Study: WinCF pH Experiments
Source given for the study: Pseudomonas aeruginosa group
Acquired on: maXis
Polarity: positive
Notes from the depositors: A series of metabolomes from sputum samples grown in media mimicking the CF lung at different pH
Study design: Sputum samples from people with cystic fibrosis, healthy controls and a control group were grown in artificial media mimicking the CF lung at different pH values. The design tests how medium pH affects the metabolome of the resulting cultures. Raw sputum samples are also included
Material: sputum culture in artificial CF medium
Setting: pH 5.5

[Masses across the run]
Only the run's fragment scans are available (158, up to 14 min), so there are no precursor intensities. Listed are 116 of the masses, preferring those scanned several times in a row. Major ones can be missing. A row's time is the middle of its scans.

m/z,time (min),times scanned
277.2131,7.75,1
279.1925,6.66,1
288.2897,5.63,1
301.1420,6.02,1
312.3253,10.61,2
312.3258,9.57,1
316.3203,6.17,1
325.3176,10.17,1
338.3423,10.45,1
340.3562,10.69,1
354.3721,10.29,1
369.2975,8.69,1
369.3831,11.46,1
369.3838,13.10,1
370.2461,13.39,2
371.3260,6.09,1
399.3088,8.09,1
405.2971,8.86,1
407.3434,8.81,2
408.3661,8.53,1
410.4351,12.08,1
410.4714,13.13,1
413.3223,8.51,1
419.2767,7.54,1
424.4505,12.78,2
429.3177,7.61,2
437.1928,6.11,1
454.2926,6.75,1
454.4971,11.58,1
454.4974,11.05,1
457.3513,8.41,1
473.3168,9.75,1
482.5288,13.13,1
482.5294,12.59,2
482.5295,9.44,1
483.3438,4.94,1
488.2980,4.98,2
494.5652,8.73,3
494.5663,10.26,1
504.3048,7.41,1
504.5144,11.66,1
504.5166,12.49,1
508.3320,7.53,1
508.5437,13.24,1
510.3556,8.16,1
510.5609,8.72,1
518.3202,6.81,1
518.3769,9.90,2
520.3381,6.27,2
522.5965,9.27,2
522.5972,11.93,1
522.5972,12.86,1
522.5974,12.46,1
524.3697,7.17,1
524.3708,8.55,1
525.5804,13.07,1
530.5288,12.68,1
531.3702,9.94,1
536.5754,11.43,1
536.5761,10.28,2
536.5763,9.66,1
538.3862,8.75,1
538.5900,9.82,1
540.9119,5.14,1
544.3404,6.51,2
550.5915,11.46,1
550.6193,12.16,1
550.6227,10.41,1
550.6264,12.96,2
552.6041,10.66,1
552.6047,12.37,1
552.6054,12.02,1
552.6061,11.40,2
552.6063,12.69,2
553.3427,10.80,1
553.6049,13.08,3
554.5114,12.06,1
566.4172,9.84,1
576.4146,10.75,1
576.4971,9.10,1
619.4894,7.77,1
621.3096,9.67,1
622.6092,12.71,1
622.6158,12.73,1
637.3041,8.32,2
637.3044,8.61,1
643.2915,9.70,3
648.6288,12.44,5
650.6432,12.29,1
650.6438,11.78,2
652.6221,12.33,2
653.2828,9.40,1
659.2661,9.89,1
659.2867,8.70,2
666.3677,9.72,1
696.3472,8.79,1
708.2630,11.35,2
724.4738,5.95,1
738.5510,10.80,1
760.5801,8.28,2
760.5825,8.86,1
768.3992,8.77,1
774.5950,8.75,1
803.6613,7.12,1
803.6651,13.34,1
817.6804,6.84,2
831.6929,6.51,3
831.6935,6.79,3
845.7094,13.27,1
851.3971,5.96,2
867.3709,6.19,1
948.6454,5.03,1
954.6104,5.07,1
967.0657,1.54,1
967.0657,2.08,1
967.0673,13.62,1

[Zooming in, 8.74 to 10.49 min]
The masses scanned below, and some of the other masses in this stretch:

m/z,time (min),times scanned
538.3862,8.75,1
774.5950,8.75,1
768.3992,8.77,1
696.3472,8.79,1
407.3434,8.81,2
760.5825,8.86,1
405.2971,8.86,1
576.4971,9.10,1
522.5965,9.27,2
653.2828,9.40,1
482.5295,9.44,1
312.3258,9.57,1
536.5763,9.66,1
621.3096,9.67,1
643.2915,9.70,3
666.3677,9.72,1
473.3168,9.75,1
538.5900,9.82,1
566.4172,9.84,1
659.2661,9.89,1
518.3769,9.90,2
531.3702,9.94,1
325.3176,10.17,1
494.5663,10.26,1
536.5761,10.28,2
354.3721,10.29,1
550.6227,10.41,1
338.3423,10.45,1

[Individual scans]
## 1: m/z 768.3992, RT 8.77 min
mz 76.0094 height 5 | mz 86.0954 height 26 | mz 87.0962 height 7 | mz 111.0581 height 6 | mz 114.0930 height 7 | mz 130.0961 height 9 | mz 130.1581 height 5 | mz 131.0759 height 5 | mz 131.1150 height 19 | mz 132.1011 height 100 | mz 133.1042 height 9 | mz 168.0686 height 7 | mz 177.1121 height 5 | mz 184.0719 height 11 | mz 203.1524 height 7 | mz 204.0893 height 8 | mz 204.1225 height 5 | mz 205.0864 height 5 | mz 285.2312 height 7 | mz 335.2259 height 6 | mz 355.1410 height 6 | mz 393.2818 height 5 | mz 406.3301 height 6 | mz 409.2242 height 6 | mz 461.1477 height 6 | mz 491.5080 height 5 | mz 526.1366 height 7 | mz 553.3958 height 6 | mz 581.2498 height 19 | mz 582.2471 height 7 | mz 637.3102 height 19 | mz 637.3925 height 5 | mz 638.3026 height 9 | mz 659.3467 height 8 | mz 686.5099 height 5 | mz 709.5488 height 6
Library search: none. No formula scored well. Low-mass fragments fit 130.1581 C8H20N+, 86.0954 C5H12N+.

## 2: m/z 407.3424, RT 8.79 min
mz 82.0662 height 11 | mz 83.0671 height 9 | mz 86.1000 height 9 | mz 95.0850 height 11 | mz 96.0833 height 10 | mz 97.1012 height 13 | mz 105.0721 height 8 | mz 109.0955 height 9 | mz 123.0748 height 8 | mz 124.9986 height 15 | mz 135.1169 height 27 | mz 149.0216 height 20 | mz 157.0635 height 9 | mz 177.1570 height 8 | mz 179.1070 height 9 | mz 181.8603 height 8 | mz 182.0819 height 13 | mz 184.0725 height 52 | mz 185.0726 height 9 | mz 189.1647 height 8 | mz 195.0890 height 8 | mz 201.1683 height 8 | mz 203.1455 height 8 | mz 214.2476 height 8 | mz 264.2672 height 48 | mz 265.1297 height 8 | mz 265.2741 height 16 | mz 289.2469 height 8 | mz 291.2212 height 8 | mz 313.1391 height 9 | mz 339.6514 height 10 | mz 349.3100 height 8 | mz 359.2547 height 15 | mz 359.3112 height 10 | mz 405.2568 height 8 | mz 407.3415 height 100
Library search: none. No formula scored well. Low-mass fragments fit 135.1169 C10H15+, 97.1012 C7H13+, 95.0850 C7H11+.

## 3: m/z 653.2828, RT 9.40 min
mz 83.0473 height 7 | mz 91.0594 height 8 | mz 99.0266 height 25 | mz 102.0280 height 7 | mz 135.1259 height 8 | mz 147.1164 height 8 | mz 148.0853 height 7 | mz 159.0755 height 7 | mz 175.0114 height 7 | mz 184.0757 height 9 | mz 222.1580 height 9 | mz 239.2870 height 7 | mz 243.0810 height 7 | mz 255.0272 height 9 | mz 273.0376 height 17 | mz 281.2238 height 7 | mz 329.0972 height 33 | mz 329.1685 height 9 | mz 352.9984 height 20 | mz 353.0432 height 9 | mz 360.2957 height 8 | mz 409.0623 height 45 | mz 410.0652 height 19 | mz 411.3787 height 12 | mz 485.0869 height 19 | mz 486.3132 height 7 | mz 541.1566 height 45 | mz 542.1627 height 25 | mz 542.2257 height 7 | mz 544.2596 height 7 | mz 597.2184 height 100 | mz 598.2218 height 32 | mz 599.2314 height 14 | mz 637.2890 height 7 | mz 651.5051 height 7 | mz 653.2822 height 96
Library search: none. No formula scored well. Precursor loses C4H8 to 597.2184. Low-mass fragments fit 159.0755 C6H11N2O3+, 147.1164 C11H15+.

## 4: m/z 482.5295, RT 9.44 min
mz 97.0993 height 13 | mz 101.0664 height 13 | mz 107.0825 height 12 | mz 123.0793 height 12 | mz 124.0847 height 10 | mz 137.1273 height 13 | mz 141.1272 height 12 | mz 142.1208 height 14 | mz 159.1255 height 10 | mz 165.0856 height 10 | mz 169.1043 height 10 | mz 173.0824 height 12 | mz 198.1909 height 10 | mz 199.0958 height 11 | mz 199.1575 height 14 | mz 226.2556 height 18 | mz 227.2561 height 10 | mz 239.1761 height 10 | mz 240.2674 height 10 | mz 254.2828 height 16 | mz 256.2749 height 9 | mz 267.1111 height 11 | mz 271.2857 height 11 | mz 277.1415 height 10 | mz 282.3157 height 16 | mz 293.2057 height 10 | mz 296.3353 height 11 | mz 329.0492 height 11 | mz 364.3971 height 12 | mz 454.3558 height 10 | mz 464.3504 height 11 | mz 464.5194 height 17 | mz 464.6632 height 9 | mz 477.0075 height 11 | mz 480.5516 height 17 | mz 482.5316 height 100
Composition C32H68NO+; not identified further. A better scan would help confirm this. Some main peaks are unassigned, so the spectrum may be mixed.

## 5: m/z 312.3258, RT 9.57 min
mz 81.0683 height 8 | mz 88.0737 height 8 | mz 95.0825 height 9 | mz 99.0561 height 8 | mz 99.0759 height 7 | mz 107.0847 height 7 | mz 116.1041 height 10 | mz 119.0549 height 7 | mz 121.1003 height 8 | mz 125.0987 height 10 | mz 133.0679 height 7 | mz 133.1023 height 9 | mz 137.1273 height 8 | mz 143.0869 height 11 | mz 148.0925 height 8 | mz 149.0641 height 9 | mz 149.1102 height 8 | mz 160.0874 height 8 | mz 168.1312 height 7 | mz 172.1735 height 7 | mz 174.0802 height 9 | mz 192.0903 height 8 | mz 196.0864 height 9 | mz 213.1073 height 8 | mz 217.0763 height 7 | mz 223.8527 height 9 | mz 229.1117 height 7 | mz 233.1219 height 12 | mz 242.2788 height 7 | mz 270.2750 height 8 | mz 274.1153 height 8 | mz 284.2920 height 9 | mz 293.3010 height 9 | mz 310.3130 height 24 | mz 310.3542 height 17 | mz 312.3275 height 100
Ion formula probably C20H42NO+.

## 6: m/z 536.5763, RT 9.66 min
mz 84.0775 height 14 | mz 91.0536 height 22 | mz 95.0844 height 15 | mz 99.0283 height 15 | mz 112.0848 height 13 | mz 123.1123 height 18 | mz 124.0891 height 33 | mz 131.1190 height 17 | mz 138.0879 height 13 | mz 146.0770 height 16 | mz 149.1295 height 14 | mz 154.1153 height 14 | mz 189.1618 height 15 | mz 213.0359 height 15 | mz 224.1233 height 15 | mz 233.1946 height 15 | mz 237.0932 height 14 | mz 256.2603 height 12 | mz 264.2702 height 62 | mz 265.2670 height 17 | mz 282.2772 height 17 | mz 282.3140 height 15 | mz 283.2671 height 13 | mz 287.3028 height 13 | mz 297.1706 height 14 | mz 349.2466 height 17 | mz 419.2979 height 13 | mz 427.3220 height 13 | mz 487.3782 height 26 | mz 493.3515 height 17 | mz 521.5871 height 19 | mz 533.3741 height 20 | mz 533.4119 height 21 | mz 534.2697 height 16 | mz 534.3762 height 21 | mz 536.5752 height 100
Ion formula probably C36H74NO+. Some main peaks are unassigned, so the spectrum may be mixed.

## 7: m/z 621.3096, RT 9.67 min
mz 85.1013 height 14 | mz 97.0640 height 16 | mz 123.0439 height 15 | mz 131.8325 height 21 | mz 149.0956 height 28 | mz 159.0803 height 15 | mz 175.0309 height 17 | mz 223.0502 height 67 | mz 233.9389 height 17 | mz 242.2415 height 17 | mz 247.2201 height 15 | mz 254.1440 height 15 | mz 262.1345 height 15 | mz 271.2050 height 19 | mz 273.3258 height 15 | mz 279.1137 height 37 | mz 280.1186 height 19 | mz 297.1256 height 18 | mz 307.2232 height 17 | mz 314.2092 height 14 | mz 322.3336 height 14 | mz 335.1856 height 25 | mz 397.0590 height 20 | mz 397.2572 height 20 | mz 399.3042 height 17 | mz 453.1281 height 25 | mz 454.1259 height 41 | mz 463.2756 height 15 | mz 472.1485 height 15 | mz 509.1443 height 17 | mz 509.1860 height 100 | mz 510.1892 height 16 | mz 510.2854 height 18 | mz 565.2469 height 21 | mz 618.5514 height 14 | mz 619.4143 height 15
Ion C33H51O7P2+, likely [M+H]+ of C33H50O7P2; structure open. A better scan would help confirm this. Estimated probability 0.89.
Fragment ions: 85.1013: C6H13+ | 97.0640: C6H9O+ | 123.0439: C7H7O2+ | 149.0956: C10H13O+ | 159.0803: C11H11O+ | 262.1345: C19H18O+• | 271.2050: C19H27O+ | 279.1137: C15H20O3P+ | 397.0590: C17H19O7P2+ | 509.1860: C25H35O7P2+ | 565.2469: C29H43O7P2+ loss of C4H8
Possible structures for C33H50O7P2 [M+H]+ (probability): CC(C)(C)c1ccc(OP2OCC3(CO2)COP(=O)(Oc2ccc(C(C)(C)C)cc2C(C)(C)C)OC3)c(C(C)(C)C)c1: 0.11 | something else: 0.89

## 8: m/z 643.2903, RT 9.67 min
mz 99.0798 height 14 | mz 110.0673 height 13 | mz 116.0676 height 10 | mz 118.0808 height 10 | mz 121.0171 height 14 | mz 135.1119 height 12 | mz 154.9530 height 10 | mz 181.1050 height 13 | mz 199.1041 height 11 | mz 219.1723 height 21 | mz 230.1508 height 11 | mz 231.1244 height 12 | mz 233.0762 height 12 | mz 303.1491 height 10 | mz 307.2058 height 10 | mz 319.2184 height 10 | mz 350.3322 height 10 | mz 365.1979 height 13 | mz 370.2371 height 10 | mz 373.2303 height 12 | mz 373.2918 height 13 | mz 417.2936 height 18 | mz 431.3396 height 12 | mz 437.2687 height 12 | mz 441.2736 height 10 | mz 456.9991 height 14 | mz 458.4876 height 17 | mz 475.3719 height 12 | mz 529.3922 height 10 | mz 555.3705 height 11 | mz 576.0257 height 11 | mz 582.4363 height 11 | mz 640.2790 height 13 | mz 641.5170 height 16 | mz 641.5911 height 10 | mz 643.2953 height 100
Comes out with scan 7, and together they fit one molecule, C33H50O7P2, as [M+H]+ there and [M+Na]+ here. So this ion is probably C33H50NaO7P2+.

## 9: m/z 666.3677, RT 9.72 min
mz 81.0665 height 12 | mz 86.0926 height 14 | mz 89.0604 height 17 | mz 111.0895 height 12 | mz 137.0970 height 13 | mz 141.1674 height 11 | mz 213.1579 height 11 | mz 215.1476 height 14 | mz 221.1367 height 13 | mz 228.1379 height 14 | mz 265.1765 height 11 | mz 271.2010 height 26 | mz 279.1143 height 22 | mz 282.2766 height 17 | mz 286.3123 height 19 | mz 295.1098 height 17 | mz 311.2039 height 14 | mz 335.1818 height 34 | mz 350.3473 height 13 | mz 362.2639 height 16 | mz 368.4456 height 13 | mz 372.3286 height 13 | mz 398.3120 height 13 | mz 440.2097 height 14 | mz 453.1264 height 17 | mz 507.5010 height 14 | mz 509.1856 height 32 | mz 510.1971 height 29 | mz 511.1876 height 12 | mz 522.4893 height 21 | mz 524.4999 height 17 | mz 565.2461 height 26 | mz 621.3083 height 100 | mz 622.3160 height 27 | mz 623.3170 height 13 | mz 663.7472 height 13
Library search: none. No formula scored well. Precursor loses C2H7N to 621.3083. Low-mass fragments fit 89.0604 C4H9O2+.

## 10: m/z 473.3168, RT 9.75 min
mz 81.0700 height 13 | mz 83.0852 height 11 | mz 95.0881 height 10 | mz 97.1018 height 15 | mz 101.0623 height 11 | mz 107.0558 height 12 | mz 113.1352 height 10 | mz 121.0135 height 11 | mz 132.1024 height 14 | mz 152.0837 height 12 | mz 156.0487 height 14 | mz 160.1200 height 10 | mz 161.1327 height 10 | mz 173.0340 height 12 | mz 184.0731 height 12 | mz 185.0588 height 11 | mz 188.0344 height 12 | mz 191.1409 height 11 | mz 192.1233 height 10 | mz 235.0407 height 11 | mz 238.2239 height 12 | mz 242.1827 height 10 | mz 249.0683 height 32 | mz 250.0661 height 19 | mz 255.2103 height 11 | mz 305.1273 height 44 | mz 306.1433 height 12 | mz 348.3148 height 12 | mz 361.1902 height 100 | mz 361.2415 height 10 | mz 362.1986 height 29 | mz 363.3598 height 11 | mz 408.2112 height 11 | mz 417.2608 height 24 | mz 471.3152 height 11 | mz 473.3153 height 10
Ion formula probably C31H41N2O2+. Estimated probability 0.54.
Fragment ions: 81.0700: C6H9+ | 83.0852: C6H11+ | 97.1018: C7H13+ | 132.1024: C6H14NO2+ | 152.0837: C9H12O2+• | 161.1327: C12H17+ | 173.0340: C9H5N2O2+ | 185.0588: C12H9O2+ | 255.2103: C19H27+ | 305.1273: C19H17N2O2+ | 361.1902: C23H25N2O2+ | 361.2415: C25H31NO+• | 362.1986: C23H26N2O2+• | 473.3153: C31H41N2O2+ precursor

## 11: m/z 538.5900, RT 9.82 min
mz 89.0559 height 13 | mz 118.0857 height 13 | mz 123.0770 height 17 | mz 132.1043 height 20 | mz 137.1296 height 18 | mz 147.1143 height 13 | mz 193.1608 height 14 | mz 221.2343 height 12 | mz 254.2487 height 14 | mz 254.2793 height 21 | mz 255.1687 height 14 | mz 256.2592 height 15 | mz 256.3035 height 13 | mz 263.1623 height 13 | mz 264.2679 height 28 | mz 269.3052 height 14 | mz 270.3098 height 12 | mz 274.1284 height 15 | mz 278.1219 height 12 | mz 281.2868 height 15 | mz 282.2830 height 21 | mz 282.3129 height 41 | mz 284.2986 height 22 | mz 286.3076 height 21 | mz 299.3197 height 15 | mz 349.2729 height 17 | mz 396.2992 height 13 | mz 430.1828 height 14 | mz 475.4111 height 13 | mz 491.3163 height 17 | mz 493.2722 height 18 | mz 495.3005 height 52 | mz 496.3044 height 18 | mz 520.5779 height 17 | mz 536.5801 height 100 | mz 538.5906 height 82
Ion formula probably C36H76NO+. A better scan would help confirm this. Some main peaks are unassigned, so the spectrum may be mixed.

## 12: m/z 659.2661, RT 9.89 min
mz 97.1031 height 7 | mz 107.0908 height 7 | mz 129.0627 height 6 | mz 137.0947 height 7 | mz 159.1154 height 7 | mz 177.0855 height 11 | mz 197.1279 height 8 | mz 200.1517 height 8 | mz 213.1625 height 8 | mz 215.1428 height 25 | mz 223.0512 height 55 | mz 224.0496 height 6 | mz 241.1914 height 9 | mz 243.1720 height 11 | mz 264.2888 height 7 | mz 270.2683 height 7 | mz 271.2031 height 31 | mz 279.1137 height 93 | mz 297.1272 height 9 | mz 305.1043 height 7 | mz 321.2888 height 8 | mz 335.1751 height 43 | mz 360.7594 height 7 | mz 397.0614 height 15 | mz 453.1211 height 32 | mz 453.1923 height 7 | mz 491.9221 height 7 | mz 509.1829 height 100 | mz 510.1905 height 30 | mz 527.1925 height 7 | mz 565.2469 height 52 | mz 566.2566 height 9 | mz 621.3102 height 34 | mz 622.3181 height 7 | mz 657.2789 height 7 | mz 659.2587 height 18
Ion formula probably C33H50KO7P2+. Estimated probability 0.58.
Fragment ions: 213.1625: C16H21+ | 215.1428: C15H19O+ | 297.1272: C22H17O+ | 659.2587: C33H50KO7P2+ precursor
Possible structures for C33H50O7P2 [M+K]+ (probability): CC(C)(C)c1ccc(OP2OCC3(CO2)COP(=O)(Oc2ccc(C(C)(C)C)cc2C(C)(C)C)OC3)c(C(C)(C)C)c1: 0.20 | CC(C)(C)c1ccc(OP2(=O)OCC3(CO2)COP(=O)(c2ccc(C(C)(C)C)cc2C(C)(C)C)OC3)c(C(C)(C)C)c1 (in silico): 0.04 | something else: 0.76

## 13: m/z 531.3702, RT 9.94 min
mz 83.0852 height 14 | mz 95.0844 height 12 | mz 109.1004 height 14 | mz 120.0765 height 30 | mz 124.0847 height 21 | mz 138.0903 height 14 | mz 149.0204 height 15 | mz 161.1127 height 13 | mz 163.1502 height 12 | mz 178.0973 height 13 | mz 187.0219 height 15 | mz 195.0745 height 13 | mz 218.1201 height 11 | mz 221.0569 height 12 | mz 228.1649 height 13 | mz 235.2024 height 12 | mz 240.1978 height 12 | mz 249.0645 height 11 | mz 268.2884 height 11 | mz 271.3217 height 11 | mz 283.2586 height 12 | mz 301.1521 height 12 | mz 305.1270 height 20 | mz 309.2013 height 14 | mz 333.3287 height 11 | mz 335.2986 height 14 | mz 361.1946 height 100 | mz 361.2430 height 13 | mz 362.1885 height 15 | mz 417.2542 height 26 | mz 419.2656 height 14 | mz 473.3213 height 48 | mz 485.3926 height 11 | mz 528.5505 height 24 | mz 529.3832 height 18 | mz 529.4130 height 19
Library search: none. No formula scored well. Low-mass fragments fit 109.1004 C8H13+, 83.0852 C6H11+.

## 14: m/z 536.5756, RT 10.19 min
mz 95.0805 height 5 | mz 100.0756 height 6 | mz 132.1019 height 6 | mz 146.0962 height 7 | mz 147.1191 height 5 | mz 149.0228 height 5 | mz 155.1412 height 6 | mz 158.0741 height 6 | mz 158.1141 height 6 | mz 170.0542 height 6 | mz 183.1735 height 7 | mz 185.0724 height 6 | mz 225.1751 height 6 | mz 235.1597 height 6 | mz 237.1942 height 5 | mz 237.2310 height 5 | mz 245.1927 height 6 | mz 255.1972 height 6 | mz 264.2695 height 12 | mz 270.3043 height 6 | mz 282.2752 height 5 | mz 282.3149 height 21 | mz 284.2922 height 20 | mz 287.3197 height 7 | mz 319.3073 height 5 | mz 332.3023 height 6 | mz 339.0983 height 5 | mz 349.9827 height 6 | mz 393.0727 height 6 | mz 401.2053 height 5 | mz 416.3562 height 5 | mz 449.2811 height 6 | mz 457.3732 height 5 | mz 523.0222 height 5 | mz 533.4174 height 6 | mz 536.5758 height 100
Ion formula probably C36H74NO+. A better scan would help confirm this.

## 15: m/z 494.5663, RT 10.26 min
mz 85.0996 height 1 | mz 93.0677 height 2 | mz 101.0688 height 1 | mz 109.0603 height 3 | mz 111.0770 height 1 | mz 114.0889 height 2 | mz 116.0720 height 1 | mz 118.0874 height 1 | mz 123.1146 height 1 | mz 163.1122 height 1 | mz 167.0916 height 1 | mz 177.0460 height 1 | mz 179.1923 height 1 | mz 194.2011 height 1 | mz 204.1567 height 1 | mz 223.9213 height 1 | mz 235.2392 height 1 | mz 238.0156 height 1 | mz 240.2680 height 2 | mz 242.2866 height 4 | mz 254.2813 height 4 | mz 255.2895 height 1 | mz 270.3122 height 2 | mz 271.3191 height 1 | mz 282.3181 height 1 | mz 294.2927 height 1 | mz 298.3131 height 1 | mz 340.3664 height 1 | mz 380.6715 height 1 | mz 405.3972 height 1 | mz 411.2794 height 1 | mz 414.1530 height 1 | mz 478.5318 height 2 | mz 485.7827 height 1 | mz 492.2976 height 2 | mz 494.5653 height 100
Ion formula probably C34H72N+.

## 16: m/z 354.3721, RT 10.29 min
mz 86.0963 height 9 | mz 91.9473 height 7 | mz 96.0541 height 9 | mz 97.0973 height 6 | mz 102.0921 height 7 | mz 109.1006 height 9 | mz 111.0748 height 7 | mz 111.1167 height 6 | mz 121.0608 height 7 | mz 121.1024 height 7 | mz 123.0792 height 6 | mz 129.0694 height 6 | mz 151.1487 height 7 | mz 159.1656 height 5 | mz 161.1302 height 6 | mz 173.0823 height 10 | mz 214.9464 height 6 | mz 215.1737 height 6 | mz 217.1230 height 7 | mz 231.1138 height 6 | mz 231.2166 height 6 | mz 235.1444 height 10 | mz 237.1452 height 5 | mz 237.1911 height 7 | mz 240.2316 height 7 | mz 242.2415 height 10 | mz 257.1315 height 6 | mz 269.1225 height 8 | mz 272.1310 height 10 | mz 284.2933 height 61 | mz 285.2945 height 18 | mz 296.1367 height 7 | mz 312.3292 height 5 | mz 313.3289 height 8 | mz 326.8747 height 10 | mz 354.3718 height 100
Ion formula probably C23H48NO+.

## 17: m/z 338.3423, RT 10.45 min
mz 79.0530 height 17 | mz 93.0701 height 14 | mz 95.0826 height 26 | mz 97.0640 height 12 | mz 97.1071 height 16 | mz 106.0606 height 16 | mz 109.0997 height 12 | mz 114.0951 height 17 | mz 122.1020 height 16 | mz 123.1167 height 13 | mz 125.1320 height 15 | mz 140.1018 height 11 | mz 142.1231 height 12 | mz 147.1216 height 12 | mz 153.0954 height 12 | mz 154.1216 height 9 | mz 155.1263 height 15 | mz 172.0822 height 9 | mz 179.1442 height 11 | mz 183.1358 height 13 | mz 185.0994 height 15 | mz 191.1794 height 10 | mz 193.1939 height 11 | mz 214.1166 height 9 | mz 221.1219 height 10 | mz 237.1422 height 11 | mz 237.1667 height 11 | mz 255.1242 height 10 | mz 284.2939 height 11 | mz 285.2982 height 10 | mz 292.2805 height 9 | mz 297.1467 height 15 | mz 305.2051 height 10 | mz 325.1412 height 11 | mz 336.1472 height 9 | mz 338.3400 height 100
Ion formula probably C22H44NO+. A better scan would help confirm this. Some main peaks are unassigned, so the spectrum may be mixed.

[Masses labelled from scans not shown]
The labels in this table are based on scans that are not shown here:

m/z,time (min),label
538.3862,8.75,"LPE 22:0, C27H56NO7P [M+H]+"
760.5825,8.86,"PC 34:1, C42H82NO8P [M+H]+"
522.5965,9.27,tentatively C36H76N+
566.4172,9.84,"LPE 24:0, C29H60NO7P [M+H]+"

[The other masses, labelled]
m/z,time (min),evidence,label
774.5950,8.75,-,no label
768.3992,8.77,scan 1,no label
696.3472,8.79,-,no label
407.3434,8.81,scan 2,no label
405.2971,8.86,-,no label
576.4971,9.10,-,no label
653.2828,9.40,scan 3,no label
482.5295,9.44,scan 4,probably C32H68NO+ (the spectrum may be mixed)
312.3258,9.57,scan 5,tentatively C20H42NO+
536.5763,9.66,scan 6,tentatively C36H74NO+ (the spectrum may be mixed)
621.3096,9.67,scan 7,probably C33H50O7P2 [M+H]+
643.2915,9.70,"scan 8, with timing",probably [M+Na]+ of the molecule that gives 621.3096 (C33H50O7P2)
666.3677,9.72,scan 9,no label
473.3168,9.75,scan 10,tentatively C31H41N2O2+
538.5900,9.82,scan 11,tentatively C36H76NO+ (the spectrum may be mixed)
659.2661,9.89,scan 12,tentatively C33H50KO7P2+
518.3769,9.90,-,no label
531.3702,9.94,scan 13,no label
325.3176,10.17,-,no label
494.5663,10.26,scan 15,tentatively C34H72N+
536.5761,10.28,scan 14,tentatively C36H74NO+
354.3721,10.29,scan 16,tentatively C23H48NO+
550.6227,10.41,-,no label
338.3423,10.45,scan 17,tentatively C22H44NO+ (the spectrum may be mixed)

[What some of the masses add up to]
- At 9.67 min, 2 masses probably come from one molecule, C33H50O7P2: 621.3096 [M+H]+ and 643.2915 [M+Na]+.